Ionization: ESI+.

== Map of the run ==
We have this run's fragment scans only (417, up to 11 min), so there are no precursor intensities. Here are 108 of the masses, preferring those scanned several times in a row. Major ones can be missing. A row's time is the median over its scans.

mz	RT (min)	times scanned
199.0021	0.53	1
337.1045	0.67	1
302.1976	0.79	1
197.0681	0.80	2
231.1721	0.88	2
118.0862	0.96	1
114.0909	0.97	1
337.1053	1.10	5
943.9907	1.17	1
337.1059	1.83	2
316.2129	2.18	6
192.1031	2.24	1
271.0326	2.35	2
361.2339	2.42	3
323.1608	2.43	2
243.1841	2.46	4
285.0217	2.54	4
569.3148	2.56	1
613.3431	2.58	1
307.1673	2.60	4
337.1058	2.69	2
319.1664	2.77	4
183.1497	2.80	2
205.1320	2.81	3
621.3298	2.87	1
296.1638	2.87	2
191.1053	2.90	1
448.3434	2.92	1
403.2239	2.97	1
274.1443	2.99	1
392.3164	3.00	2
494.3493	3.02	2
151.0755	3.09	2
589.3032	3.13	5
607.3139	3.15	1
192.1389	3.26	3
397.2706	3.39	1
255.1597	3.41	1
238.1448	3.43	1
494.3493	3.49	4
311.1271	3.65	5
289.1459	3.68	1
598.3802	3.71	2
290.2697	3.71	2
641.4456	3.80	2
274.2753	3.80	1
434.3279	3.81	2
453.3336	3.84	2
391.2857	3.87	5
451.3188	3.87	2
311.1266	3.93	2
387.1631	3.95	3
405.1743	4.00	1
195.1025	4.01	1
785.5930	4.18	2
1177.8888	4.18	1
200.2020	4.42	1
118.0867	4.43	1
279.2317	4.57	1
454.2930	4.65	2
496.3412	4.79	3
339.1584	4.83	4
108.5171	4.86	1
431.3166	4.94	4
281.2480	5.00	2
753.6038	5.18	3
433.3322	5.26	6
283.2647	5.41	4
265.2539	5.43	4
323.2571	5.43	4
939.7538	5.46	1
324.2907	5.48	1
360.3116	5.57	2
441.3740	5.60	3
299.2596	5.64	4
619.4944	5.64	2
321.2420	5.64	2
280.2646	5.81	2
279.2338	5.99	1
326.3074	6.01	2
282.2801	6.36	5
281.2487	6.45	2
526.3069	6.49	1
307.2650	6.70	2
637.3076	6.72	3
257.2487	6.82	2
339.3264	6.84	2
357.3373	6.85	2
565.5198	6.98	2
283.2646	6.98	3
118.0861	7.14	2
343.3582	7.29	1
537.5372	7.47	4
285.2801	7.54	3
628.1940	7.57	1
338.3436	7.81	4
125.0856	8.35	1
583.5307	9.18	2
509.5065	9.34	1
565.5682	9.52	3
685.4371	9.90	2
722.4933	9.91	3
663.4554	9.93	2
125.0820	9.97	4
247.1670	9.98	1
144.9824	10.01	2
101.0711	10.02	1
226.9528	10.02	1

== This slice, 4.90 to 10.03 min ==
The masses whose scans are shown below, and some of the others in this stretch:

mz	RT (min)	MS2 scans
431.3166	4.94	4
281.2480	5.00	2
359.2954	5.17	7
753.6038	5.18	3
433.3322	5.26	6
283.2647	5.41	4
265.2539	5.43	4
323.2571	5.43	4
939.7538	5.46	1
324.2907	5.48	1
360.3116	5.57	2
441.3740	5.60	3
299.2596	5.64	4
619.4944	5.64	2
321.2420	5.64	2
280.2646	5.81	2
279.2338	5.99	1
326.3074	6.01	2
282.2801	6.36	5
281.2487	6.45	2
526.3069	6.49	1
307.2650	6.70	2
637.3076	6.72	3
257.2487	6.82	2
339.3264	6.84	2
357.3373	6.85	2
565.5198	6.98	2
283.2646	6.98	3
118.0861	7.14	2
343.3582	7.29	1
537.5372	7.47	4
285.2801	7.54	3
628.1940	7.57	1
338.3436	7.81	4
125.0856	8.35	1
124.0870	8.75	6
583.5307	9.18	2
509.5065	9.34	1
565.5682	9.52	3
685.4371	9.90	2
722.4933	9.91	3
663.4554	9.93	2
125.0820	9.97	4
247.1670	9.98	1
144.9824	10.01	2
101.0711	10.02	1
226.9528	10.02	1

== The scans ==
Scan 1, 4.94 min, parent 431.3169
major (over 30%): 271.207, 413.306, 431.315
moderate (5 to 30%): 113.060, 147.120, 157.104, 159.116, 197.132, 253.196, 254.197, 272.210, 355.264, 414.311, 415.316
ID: Ion formula C27H43O4+; adduct and structure open. (p = 1.00). Class: Steroids and steroid derivatives.
Peaks:
m/z 113.060 C6H9O2+
m/z 159.116 C12H15+
m/z 197.132 C15H17+
m/z 253.196 C19H25+
m/z 271.207 C19H27O+
m/z 355.264 C24H35O2+
m/z 413.306 C27H41O3+
m/z 431.315 C27H43O4+ precursor

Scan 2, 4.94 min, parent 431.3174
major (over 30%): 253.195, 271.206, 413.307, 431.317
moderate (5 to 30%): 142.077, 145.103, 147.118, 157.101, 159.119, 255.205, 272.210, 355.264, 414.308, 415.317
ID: C27H43O4+; most likely C27H42O4 as [M+H]+. No structure assigned. (p = 0.95). Class: Steroids and steroid derivatives.
Peaks:
m/z 157.101 C12H13+
m/z 253.195 C19H25+
m/z 271.206 C19H27O+
m/z 355.264 C24H35O2+
m/z 413.307 C27H41O3+
m/z 431.317 C27H43O4+ precursor

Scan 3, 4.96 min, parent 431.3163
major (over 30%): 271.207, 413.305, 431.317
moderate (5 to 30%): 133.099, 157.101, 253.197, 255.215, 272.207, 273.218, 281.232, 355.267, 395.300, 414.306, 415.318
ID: Ion formula C27H43O4+; adduct and structure open. A better scan would help confirm this. (p = 0.97).
Peaks:
m/z 157.101 C12H13+
m/z 253.197 C19H25+
m/z 271.207 C19H27O+
m/z 413.305 C27H41O3+
m/z 431.317 C27H43O4+ precursor

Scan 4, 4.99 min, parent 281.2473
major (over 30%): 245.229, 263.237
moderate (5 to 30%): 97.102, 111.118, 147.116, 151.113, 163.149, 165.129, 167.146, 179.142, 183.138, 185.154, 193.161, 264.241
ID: Ion formula C18H33O2+; adduct and structure open.

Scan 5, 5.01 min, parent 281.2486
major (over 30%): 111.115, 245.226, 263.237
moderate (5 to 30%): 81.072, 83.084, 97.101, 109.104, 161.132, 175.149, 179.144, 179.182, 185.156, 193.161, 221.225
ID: Ion formula C18H33O2+; adduct and structure open. (p = 0.98).
Peaks:
m/z 97.101 C7H13+
m/z 179.144 C12H19O+
m/z 221.225 C16H29+
m/z 245.226 C18H29+
m/z 263.237 C18H31O+

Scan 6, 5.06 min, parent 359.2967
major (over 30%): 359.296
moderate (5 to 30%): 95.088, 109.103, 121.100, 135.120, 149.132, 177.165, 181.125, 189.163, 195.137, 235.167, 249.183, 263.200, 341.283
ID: Ion formula C24H39O2+; adduct and structure open. A better scan would help confirm this.

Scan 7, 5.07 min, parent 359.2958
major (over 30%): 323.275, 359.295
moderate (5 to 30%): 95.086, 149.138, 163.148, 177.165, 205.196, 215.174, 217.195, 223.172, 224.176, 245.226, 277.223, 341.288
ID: [M+H-H2O]+ of C24H40O3; a weak lead is Lithocholic acid, CC(CCC(=O)O)C1CCC2C3CCC4CC(O)CCC4(C)C3CCC12C or something close to it.

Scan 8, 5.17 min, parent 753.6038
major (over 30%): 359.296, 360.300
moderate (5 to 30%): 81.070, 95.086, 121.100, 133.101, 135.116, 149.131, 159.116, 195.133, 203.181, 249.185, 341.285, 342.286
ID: Elutes with scan 7, and together they fit one molecule, C24H40O3, as [M+H-H2O]+ there and [2M+H]+ here. That would make the ion C48H81O6+.
Peaks:
m/z 81.070 C6H9+
m/z 95.086 C7H11+
m/z 133.101 C10H13+
m/z 135.116 C10H15+
m/z 159.116 C12H15+
m/z 203.181 C15H23+
m/z 249.185 C16H25O2+
m/z 341.285 C24H37O+
m/z 359.296 C24H39O2+

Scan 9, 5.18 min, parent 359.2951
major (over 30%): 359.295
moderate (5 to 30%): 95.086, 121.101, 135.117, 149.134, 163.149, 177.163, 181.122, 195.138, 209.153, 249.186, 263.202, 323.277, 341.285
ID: Ion formula C24H39O2+; adduct and structure open. (p = 1.00). Class: Steroids and steroid derivatives.
Peaks:
m/z 95.086 C7H11+
m/z 121.101 C9H13+
m/z 135.117 C10H15+
m/z 163.149 C12H19+
m/z 177.163 C13H21+
m/z 181.122 C11H17O2+
m/z 195.138 C12H19O2+
m/z 209.153 C13H21O2+
m/z 249.186 C16H25O2+
m/z 263.202 C17H27O2+
m/z 341.285 C24H37O+
m/z 359.295 C24H39O2+ precursor

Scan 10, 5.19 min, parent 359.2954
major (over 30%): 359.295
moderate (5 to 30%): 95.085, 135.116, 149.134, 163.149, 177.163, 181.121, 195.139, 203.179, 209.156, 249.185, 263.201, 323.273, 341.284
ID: Tentatively Lithocholic acid, CC(CCC(=O)O)C1CCC2C3CCC4CC(O)CCC4(C)C3CCC12C (C24H40O3, [M+H-H2O]+). (p = 0.52). Class: Steroids and steroid derivatives.
Peaks:
m/z 95.085 C7H11+
m/z 163.149 C12H19+
m/z 195.139 C12H19O2+
m/z 203.179 C15H23+
m/z 249.185 C16H25O2+
m/z 263.201 C17H27O2+
m/z 323.273 C24H35+
m/z 341.284 C24H37O+
m/z 359.295 C24H39O2+ precursor
Candidates for C24H40O3 [M+H-H2O]+, with the chance of each:
52% Lithocholic acid, CC(CCC(=O)O)C1CCC2C3CCC4CC(O)CCC4(C)C3CCC12C
4% CC(CCC(=O)O)C1CCC2C3CCC4(O)CCCCC4(C)C3CCC12C
4% CC(CCC(=O)O)C1CCC2C3CCC4CCCC(O)C4(C)C3CCC12C
40% none of these

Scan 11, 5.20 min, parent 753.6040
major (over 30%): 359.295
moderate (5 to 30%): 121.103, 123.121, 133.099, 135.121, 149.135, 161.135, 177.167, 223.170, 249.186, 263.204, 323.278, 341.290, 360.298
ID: Elutes with scan 7, and together they fit one molecule, C24H40O3, as [M+H-H2O]+ there and [2M+H]+ here. The ion is then C48H81O6+.
Peaks:
m/z 223.170 C14H23O2+
m/z 249.186 C16H25O2+
m/z 359.295 C24H39O2+

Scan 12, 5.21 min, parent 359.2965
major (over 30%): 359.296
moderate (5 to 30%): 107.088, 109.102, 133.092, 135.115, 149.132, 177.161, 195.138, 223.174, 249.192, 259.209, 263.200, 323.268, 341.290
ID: Tentative composition C24H39O2+.

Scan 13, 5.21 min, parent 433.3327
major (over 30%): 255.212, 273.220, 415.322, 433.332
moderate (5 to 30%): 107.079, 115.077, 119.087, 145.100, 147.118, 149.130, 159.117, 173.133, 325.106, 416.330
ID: Ion formula C27H45O4+; adduct and structure open. (p = 0.96).
Peaks:
m/z 119.087 C9H11+
m/z 147.118 C11H15+
m/z 159.117 C12H15+
m/z 173.133 C13H17+
m/z 255.212 C19H27+
m/z 273.220 C19H29O+
m/z 415.322 C27H43O3+
m/z 416.330 C27H44O3+•
m/z 433.332 C27H45O4+ precursor
Candidates for C27H44O4 [M+H]+, with the chance of each:
20% CC1COC(C2(O)OC3CC4C5CCC6CC(O)CCC6(C)C5CCC4(C)C3C2C)C1
12% CC1COC2(OC3CC4C5CCC6CC(O)CCC6(C)C5CCC4(C)C3C2C)C1CO
7% CC1COC2(OC3CC4C5CCC6CC(O)CCC6(C)C5CCC4(C)C3C2C)C(O)C1
5% Barbourgenin, CC1C2C(CC3C4CCC5CC(O)CCC5(C)C4CCC32C)OC12CCC(CO)CO2
4% CC(CO)CC1OC2CC3C4CCC5CC(O)CCC5(C)C4CCC3(C)C2C(C)C1=O
52% none of these

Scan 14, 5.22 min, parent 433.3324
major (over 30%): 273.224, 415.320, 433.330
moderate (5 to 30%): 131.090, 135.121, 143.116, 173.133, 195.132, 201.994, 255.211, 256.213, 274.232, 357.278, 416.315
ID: C27H45O4+; most likely C27H44O4 as [M+H]+. No structure assigned. (p = 0.82).
Peaks:
m/z 173.133 C13H17+
m/z 255.211 C19H27+
m/z 357.278 C24H37O2+
m/z 415.320 C27H43O3+
m/z 433.330 C27H45O4+ precursor
Candidates for C27H44O4 [M+H]+, with the chance of each:
23% CC1COC(C2(O)OC3CC4C5CCC6CC(O)CCC6(C)C5CCC4(C)C3C2C)C1
15% CC1COC2(OC3CC4C5CCC6CC(O)CCC6(C)C5CCC4(C)C3C2C)C1CO
4% CC1COC2(OC3CC4C5CCC6CC(O)CCC6(C)C5CCC4(C)C3C2C)C(O)C1
58% none of these

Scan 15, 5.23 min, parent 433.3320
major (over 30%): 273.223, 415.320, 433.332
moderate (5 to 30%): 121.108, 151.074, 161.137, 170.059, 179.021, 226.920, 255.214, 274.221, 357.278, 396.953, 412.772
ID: C27H45O4+; most likely C27H44O4 as [M+H]+. No structure assigned.

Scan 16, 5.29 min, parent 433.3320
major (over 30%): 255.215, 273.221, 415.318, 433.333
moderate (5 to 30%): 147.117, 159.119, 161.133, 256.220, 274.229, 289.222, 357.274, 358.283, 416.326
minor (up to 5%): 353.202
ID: Ion formula C27H45O4+; adduct and structure open. A better scan would help confirm this.

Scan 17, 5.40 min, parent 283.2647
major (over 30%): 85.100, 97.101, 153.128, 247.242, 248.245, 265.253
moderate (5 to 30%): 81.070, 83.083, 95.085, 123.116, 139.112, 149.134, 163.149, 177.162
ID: Ion formula C18H35O2+; adduct and structure open. (p = 1.00).
Peaks:
m/z 81.070 C6H9+
m/z 85.100 C6H13+
m/z 95.085 C7H11+
m/z 97.101 C7H13+
m/z 123.116 C9H15+
m/z 139.112 C9H15O+
m/z 153.128 C10H17O+
m/z 247.242 C18H31+
m/z 265.253 C18H33O+

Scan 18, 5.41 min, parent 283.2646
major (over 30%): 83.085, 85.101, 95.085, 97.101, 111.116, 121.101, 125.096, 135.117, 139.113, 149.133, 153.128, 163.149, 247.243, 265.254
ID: Ion formula C18H35O2+; adduct and structure open. (p = 1.00).
Peaks:
m/z 83.085 C6H11+
m/z 85.101 C6H13+
m/z 95.085 C7H11+
m/z 97.101 C7H13+
m/z 111.116 C8H15+
m/z 121.101 C9H13+
m/z 125.096 C8H13O+
m/z 135.117 C10H15+
m/z 139.113 C9H15O+
m/z 149.133 C11H17+
m/z 153.128 C10H17O+
m/z 247.243 C18H31+
m/z 265.254 C18H33O+

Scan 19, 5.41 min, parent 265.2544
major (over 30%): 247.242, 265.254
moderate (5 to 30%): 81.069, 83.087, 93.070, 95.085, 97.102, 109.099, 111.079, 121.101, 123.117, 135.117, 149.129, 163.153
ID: Ion formula C18H33O+; adduct and structure open. (p = 1.00). Class: Fatty Acyls.
Peaks:
m/z 81.069 C6H9+
m/z 83.087 C6H11+
m/z 93.070 C7H9+
m/z 95.085 C7H11+
m/z 97.102 C7H13+
m/z 121.101 C9H13+
m/z 123.117 C9H15+
m/z 135.117 C10H15+
m/z 247.242 C18H31+
m/z 265.254 C18H33O+ precursor

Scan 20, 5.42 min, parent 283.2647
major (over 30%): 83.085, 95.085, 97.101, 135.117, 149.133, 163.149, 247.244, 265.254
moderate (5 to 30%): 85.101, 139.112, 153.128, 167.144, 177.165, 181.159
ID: Ion formula C18H35O2+; adduct and structure open. (p = 1.00).
Peaks:
m/z 83.085 C6H11+
m/z 85.101 C6H13+
m/z 95.085 C7H11+
m/z 97.101 C7H13+
m/z 135.117 C10H15+
m/z 139.112 C9H15O+
m/z 149.133 C11H17+
m/z 153.128 C10H17O+
m/z 167.144 C11H19O+
m/z 181.159 C12H21O+
m/z 247.244 C18H31+
m/z 265.254 C18H33O+

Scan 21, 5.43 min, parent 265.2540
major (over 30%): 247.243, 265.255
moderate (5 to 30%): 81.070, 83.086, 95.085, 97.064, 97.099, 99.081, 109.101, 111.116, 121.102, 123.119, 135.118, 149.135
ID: Ion formula C18H33O+; adduct and structure open. (p = 1.00). Class: Fatty Acyls.
Peaks:
m/z 81.070 C6H9+
m/z 83.086 C6H11+
m/z 95.085 C7H11+
m/z 99.081 C6H11O+
m/z 109.101 C8H13+
m/z 111.116 C8H15+
m/z 121.102 C9H13+
m/z 135.118 C10H15+
m/z 247.243 C18H31+
m/z 265.255 C18H33O+ precursor

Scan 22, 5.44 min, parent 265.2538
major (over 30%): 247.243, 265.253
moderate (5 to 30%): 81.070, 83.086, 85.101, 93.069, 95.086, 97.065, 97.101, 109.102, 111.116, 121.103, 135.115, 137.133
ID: Probably FA 18:1, C18H34O2, as [M+H-H2O]+. (p = 0.83).
Peaks:
m/z 81.070 C6H9+
m/z 83.086 C6H11+
m/z 85.101 C6H13+
m/z 95.086 C7H11+
m/z 97.065 C6H9O+
m/z 97.101 C7H13+
m/z 109.102 C8H13+
m/z 111.116 C8H15+
m/z 137.133 C10H17+
m/z 247.243 C18H31+
m/z 265.253 C18H33O+ precursor

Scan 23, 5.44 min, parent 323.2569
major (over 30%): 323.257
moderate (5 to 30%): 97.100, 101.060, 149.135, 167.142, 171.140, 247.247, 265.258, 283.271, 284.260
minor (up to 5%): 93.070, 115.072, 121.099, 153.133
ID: Tentative composition C20H35O3+.

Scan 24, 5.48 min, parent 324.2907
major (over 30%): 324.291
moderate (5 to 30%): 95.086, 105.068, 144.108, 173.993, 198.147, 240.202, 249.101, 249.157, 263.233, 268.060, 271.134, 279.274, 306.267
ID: Tentative composition C20H38NO2+.

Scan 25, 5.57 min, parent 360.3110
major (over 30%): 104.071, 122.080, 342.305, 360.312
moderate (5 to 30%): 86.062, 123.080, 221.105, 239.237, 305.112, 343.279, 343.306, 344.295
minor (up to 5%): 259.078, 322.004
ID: Tentative composition C20H42NO4+. A better scan would help confirm this.

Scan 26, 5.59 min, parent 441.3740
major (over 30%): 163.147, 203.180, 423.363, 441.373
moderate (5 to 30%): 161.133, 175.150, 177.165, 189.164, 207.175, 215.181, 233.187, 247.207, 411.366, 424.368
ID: Ion formula C30H49O2+; adduct and structure open. (p = 1.00).
Peaks:
m/z 161.133 C12H17+
m/z 177.165 C13H21+
m/z 189.164 C14H21+
m/z 203.180 C15H23+
m/z 207.175 C14H23O+
m/z 215.181 C16H23+
m/z 247.207 C17H27O+
m/z 423.363 C30H47O+
m/z 441.373 C30H49O2+ precursor

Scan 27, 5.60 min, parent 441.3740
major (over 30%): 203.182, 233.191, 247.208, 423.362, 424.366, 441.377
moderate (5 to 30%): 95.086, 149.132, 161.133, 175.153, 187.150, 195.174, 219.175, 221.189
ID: By mass alone: 161.133 C12H17+, 95.086 C7H11+. Formula: undetermined. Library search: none.

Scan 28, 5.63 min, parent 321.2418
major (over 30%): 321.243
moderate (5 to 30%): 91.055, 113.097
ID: Tentative composition C18H34NaO3+. Another ion of the same compound would help confirm this. (p = 0.85).
Peaks:
m/z 91.055 C7H7+
m/z 113.097 C7H13O+
m/z 321.243 C18H34NaO3+ precursor

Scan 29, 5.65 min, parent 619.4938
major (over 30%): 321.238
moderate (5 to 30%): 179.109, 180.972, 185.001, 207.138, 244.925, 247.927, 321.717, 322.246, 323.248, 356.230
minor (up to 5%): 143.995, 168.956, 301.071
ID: Tentative composition C38H67O6+. A better scan would help confirm this. Much of the strong signal is not assigned to this ion.

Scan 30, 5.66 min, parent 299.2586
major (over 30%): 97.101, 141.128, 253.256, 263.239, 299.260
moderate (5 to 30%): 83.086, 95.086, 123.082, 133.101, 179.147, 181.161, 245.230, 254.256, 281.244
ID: Ion formula C18H35O3+; adduct and structure open. A better scan would help confirm this.

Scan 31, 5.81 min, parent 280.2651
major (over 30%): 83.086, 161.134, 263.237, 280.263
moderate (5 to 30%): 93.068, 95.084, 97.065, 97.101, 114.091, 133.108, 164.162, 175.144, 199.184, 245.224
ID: Tentatively the lipid FA 18:2 amide (C18H33NO, [M+H]+).

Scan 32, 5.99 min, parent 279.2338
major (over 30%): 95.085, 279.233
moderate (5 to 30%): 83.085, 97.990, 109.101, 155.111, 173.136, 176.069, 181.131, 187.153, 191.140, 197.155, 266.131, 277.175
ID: Tentative composition C18H31O2+.

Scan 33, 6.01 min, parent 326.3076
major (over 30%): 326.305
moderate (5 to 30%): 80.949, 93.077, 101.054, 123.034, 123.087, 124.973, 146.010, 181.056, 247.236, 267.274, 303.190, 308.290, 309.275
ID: Ion formula C20H40NO2+; adduct and structure open. A better scan would help confirm this.

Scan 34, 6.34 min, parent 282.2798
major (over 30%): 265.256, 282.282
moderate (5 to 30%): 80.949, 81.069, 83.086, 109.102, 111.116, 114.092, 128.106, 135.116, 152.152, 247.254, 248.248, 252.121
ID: Ion formula C18H36NO+; adduct and structure open. A better scan would help confirm this.

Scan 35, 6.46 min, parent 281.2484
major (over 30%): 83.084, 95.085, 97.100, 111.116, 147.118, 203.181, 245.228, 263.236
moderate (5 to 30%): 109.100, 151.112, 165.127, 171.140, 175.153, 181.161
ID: C18H33O2+; most likely C18H32O2 as [M+H]+. No structure assigned. (p = 0.77). Class: Fatty Acyls.
Peaks:
m/z 95.085 C7H11+
m/z 97.100 C7H13+
m/z 111.116 C8H15+
m/z 151.112 C10H15O+
m/z 165.127 C11H17O+
m/z 203.181 C15H23+
m/z 245.228 C18H29+
m/z 263.236 C18H31O+

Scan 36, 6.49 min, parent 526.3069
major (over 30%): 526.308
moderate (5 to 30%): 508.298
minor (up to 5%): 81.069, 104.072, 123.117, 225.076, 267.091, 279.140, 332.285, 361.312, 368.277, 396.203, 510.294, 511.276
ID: Precursor loses H2O to 508.298. By mass alone: 123.117 C9H15+. Formula: undetermined. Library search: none.

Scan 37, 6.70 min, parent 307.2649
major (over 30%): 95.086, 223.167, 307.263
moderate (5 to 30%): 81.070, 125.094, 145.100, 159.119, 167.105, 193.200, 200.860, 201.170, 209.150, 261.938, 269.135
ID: By mass alone: 95.086 C7H11+, 81.070 C6H9+. Formula: undetermined. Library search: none.

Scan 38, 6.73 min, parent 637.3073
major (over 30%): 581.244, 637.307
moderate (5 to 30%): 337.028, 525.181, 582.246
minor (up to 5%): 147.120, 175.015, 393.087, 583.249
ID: Tentative composition C33H51O8P2+. (p = 0.58).
Peaks:
m/z 175.015 C6H8O4P+
m/z 393.087 C15H23O8P2+
m/z 525.181 C25H35O8P2+
m/z 581.244 C29H43O8P2+
m/z 637.307 C33H51O8P2+ precursor
Candidates for C33H50O8P2 [M+H]+, with the chance of each:
47% CC(C)(C)c1ccc(OP2(=O)OCC3(CO2)COP(=O)(Oc2ccc(C(C)(C)C)cc2C(C)(C)C)OC3)c(C(C)(C)C)c1
53% none of these

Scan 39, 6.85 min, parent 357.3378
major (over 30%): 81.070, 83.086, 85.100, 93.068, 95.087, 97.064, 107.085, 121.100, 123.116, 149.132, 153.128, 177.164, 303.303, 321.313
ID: Tentative composition C22H45O3+. (p = 0.79). Class: Fatty Acyls.
Peaks:
m/z 81.070 C6H9+
m/z 83.086 C6H11+
m/z 85.100 C6H13+
m/z 97.064 C6H9O+
m/z 107.085 C8H11+
m/z 123.116 C9H15+
m/z 149.132 C11H17+
m/z 153.128 C10H17O+
m/z 177.164 C13H21+
m/z 303.303 C22H39+
Candidates for C22H44O3 [M+H]+, with the chance of each:
15% 9-hydroxydocosanoic acid, CCCCCCCCCCCCCC(O)CCCCCCCC(=O)O
7% 10-hydroxydocosanoic acid, CCCCCCCCCCCCC(O)CCCCCCCCC(=O)O
6% 16-hydroxydocosanoic acid, CCCCCCC(O)CCCCCCCCCCCCCCC(=O)O
5% 15-hydroxydocosanoic acid, CCCCCCCC(O)CCCCCCCCCCCCCC(=O)O
67% none of these

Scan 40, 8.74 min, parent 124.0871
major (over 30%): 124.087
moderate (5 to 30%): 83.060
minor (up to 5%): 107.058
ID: Ion formula C6H10N3+; adduct and structure open. (p = 1.00).
Peaks:
m/z 83.060 C4H7N2+
m/z 124.087 C6H10N3+ precursor

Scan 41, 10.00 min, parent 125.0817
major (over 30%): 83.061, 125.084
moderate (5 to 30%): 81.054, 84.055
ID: Ion formula C5H9N4+; adduct and structure open. (p = 0.91).
Peaks:
m/z 83.061 C4H7N2+
m/z 84.055 C3H6N3+

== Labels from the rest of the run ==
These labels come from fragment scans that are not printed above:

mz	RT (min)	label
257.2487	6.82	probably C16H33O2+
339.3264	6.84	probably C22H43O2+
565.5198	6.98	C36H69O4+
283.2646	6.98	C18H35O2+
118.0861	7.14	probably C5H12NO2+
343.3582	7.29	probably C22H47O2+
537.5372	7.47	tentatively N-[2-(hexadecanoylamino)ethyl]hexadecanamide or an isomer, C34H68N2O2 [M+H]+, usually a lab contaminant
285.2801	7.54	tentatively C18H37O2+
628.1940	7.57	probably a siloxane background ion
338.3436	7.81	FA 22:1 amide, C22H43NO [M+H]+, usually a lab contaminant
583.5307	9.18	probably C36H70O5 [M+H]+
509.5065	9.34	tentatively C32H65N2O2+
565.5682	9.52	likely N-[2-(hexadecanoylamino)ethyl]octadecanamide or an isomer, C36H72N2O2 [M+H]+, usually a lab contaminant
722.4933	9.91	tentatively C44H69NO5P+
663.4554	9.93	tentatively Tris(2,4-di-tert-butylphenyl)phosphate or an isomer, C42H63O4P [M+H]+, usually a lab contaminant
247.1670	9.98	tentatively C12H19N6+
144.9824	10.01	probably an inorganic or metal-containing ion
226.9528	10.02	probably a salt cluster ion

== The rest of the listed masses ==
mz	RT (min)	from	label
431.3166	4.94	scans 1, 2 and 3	probably C27H42O4 [M+H]+
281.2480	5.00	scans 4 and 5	probably C18H33O2+
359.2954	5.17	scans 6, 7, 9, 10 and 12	tentatively Lithocholic acid or an isomer, C24H40O3 [M+H-H2O]+
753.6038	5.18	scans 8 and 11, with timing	probably [2M+H]+ of the molecule that gives 359.2954 (tentatively Lithocholic acid or an isomer)
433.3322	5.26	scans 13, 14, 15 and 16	probably C27H44O4 [M+H]+
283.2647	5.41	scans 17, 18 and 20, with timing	probably [M+H]+ of the molecule that gives 265.2539 (likely FA 18:1)
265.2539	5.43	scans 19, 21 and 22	likely FA 18:1, C18H34O2 [M+H-H2O]+
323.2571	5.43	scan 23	tentatively C20H35O3+
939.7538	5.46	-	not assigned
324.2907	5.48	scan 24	tentatively C20H38NO2+
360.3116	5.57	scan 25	tentatively C20H42NO4+
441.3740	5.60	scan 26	C30H49O2+
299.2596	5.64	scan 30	probably C18H35O3+
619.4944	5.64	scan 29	tentatively C38H67O6+ (the spectrum may be mixed)
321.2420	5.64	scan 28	tentatively C18H34NaO3+
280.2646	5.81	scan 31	tentatively FA 18:2 amide, C18H33NO [M+H]+
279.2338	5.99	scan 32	tentatively C18H31O2+
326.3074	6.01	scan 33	probably C20H40NO2+
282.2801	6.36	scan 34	probably C18H36NO+
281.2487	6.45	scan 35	probably C18H32O2 [M+H]+
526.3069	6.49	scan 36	not assigned
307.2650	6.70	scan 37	not assigned
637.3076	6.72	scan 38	tentatively C33H51O8P2+
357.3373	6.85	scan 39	tentatively C22H45O3+
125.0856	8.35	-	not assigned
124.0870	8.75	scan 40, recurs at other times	C6H10N3+ (perhaps background, or a peak's tail)
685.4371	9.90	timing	probably [M+Na]+ of the molecule that gives 663.4554 (tentatively Tris(2,4-di-tert-butylphenyl)phosphate or an isomer), usually a lab contaminant
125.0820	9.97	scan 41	C5H9N4+
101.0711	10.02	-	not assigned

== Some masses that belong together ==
- At 5.17 min, 2 masses probably come from one molecule, tentatively Lithocholic acid or an isomer (C24H40O3): 359.2954 [M+H-H2O]+ and 753.6038 [2M+H]+.
- At 5.43 min, 2 masses probably come from one molecule, likely FA 18:1 (C18H34O2): 265.2539 [M+H-H2O]+ and 283.2647 [M+H]+.
- At 9.93 min, 2 masses probably come from one molecule, tentatively Tris(2,4-di-tert-butylphenyl)phosphate or an isomer (C42H63O4P), usually a lab contaminant: 663.4554 [M+H]+ and 685.4371 [M+Na]+.